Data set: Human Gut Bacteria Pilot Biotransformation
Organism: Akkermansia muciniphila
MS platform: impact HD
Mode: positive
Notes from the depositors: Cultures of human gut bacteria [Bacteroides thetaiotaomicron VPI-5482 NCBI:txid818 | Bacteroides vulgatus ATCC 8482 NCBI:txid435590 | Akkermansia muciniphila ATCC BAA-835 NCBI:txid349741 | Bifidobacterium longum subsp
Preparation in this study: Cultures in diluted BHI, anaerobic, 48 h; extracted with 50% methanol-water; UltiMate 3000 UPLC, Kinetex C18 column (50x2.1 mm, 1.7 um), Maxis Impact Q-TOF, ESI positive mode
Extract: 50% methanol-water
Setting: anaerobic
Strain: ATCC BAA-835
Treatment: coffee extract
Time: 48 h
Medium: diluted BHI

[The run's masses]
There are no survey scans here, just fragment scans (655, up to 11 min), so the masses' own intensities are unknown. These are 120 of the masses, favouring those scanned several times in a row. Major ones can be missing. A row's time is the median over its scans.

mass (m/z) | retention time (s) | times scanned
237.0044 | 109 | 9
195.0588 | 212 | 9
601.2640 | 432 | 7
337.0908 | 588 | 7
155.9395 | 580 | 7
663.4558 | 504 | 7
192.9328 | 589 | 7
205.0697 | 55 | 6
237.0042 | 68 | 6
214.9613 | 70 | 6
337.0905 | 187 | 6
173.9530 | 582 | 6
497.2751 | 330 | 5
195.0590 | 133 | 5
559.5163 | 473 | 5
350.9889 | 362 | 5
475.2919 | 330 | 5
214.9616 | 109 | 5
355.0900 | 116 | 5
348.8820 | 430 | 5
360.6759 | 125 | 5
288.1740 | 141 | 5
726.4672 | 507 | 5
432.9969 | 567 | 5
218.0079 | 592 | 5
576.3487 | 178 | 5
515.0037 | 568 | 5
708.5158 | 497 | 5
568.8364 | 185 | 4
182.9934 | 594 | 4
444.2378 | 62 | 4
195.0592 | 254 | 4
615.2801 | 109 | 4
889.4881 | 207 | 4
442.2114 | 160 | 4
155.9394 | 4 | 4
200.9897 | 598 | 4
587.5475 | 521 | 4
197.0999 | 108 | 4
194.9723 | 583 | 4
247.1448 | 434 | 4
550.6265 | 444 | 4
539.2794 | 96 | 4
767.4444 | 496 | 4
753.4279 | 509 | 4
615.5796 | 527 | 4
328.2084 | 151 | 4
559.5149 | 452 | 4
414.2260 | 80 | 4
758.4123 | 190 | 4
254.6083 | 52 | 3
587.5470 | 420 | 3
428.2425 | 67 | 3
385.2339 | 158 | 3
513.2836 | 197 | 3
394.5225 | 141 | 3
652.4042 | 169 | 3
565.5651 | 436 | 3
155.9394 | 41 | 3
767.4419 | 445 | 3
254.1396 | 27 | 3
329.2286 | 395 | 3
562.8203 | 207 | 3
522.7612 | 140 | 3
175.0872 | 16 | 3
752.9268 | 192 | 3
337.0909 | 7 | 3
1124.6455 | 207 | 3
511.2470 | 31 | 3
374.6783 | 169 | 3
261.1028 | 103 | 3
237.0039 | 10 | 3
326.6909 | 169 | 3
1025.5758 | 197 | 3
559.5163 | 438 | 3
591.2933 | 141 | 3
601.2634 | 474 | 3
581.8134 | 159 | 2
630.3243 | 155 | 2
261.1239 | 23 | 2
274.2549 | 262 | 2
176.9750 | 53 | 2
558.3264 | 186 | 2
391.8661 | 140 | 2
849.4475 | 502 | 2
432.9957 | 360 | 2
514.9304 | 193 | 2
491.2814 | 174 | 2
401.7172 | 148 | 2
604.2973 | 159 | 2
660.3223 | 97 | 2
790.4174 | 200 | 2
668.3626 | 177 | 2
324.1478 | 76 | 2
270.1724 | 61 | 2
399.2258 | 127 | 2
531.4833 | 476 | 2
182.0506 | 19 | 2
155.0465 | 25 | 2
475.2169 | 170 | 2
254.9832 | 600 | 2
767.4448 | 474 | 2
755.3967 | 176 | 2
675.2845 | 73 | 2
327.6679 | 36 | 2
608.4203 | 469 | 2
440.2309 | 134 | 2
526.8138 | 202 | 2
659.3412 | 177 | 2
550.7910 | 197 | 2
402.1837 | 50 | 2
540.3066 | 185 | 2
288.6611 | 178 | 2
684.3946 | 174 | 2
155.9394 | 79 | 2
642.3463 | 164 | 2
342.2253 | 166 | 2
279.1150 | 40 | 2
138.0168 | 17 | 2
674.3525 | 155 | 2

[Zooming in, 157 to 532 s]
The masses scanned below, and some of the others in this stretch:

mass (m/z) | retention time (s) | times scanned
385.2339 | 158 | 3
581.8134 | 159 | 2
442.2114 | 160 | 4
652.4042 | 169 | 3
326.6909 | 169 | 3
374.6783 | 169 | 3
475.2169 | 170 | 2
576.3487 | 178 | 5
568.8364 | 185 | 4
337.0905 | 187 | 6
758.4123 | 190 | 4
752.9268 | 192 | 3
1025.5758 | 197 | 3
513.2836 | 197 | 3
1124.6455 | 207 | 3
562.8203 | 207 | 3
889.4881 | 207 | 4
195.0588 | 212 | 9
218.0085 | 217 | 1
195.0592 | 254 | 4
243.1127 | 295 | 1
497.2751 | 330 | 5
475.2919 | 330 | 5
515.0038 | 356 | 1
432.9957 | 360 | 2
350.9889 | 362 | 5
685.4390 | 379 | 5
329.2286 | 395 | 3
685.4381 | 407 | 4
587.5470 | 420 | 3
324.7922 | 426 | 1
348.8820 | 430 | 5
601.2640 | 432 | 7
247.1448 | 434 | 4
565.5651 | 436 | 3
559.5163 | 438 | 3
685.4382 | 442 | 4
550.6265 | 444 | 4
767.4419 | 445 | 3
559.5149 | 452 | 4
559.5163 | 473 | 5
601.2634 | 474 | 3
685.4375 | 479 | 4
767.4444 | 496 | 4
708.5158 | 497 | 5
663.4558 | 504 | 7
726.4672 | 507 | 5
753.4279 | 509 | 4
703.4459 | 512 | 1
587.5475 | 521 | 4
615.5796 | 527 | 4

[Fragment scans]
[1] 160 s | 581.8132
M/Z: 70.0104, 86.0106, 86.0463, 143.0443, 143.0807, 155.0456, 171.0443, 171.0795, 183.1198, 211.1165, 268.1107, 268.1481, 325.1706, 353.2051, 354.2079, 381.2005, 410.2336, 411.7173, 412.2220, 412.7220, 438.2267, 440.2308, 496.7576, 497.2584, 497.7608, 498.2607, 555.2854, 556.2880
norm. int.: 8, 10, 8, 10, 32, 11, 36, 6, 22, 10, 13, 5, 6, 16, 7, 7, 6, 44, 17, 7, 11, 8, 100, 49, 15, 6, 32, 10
Unassigned.

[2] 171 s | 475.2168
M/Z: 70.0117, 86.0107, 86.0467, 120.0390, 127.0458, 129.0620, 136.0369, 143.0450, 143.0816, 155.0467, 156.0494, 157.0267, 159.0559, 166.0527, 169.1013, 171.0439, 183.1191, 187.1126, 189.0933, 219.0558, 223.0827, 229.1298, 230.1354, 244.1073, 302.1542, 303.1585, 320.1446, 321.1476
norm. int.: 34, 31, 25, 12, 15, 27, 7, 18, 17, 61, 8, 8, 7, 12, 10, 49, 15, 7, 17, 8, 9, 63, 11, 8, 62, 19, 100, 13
Not annotated.

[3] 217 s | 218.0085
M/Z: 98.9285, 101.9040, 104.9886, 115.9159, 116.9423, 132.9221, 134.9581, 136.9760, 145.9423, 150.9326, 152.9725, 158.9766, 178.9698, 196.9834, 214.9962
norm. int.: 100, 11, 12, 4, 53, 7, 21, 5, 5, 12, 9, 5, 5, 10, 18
Reads as inorganic or metal-containing ion.

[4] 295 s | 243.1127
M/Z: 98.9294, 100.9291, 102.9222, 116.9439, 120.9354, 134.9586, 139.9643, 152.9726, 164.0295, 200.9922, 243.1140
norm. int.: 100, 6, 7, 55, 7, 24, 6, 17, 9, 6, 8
Reads as inorganic or metal-containing ion.

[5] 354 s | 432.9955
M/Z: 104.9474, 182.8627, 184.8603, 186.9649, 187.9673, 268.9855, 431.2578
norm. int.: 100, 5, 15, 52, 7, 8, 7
Reads as inorganic or metal-containing ion.

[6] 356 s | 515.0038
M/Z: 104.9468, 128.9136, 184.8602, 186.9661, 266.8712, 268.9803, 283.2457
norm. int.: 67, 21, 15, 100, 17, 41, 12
Reads as inorganic or metal-containing ion.

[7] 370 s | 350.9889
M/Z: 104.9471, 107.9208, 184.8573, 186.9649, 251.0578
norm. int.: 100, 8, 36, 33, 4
Reads as inorganic or metal-containing ion.

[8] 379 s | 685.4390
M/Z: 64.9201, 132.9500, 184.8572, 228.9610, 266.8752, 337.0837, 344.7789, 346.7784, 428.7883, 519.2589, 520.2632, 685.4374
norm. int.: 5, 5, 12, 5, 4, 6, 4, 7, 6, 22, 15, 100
The ion is C42H63NaO4P+. Another ion of the same compound would help confirm this.

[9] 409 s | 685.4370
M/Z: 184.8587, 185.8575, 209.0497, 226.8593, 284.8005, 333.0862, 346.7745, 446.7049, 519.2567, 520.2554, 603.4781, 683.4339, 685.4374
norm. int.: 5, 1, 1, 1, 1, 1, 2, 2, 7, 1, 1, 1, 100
Best ion formula, uncertain: C42H63NaO4P+. Another ion of the same compound would help confirm this.

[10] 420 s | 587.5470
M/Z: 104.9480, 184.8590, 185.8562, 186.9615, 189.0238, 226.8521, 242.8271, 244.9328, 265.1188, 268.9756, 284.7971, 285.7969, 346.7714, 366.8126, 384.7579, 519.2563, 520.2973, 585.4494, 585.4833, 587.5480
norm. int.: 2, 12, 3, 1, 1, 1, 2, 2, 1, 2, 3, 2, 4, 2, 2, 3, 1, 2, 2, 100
Reads as inorganic or metal-containing ion.

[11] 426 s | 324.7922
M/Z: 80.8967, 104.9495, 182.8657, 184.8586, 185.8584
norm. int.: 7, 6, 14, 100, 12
Reads as inorganic or metal-containing ion.

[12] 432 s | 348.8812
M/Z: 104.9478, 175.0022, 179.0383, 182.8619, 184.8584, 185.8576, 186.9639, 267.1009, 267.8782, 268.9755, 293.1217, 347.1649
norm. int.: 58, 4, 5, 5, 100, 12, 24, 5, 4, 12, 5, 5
Reads as inorganic or metal-containing ion.

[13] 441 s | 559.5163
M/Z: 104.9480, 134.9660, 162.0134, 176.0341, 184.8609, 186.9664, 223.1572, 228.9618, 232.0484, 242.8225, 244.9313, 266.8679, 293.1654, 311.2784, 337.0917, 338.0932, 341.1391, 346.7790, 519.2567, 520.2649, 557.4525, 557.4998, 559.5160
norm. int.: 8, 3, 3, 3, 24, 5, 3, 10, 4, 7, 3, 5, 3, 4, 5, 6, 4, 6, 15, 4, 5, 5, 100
Reads as inorganic or metal-containing ion. A better scan would help confirm this.

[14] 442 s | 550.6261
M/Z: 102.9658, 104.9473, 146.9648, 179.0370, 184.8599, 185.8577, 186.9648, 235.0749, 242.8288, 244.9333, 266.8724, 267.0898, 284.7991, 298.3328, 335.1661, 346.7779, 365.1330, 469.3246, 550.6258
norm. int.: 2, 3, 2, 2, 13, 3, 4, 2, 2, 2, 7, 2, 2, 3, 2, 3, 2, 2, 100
Reads as inorganic or metal-containing ion.

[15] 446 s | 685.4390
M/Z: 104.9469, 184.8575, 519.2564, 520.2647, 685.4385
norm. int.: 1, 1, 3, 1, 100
Best ion formula, uncertain: C42H63NaO4P+. Another ion of the same compound would help confirm this.

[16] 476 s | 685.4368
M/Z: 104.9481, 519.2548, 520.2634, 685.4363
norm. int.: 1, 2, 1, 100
Best ion formula, uncertain: C42H63NaO4P+. Another ion of the same compound would help confirm this.

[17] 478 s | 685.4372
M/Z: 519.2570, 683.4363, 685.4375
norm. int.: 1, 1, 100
Best ion formula, uncertain: C42H63NaO4P+. Another ion of the same compound would help confirm this.

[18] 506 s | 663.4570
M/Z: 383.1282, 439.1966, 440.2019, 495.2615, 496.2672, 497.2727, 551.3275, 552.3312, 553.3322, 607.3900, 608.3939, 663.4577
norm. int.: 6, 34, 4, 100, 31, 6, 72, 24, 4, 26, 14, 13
The ion is C42H64O4P+. A better scan would help confirm this.

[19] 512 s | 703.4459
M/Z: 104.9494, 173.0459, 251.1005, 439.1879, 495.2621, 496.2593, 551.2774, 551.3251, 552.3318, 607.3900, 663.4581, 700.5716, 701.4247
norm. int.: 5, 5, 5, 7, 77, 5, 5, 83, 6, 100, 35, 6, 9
Best ion formula, uncertain: C42H65NaO5P+.
Assigned peaks:
495.2621: C28H41NaO4P+
251.1005: C8H21NaO5P+

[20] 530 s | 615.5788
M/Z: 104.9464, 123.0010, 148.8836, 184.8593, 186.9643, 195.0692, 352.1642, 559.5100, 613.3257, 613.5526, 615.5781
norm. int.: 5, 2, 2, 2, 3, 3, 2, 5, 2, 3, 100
Reads as inorganic or metal-containing ion.

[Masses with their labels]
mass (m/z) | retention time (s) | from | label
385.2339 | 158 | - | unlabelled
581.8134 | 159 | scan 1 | unlabelled
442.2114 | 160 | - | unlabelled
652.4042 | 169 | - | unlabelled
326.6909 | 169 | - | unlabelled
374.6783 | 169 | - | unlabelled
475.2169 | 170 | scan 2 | unlabelled
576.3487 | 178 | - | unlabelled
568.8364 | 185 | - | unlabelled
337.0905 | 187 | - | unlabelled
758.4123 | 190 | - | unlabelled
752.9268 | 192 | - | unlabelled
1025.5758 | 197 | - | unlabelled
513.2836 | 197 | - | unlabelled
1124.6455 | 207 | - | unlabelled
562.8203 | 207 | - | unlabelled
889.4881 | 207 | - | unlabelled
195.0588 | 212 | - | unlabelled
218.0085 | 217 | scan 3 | probably an inorganic or metal-containing ion
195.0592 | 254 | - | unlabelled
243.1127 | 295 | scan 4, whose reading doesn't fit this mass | unlabelled
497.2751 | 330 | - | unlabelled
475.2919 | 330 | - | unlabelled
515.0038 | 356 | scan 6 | probably an inorganic or metal-containing ion
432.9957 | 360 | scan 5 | probably an inorganic or metal-containing ion
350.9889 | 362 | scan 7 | probably an inorganic or metal-containing ion
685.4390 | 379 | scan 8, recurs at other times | probably C42H63NaO4P+ (perhaps background, or a peak's tail)
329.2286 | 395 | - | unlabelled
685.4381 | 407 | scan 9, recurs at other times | tentatively C42H63NaO4P+ (perhaps background, or a peak's tail)
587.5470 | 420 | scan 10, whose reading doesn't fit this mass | unlabelled
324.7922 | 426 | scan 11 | probably an inorganic or metal-containing ion
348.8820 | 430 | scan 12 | probably an inorganic or metal-containing ion
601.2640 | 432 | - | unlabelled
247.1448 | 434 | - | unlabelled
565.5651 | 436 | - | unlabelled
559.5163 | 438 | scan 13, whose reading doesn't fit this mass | unlabelled
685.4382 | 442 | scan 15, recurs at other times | tentatively C42H63NaO4P+ (perhaps background, or a peak's tail)
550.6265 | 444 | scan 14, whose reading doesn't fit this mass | unlabelled
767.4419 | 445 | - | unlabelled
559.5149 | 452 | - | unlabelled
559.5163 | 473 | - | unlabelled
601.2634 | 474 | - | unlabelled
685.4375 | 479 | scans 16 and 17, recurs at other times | tentatively C42H63NaO4P+ (perhaps background, or a peak's tail)
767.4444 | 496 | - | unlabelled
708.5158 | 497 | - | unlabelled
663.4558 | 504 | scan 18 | probably C42H64O4P+
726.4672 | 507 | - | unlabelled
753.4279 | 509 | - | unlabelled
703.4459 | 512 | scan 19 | tentatively C42H65NaO5P+
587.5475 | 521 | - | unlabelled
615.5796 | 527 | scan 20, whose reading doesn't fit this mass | unlabelled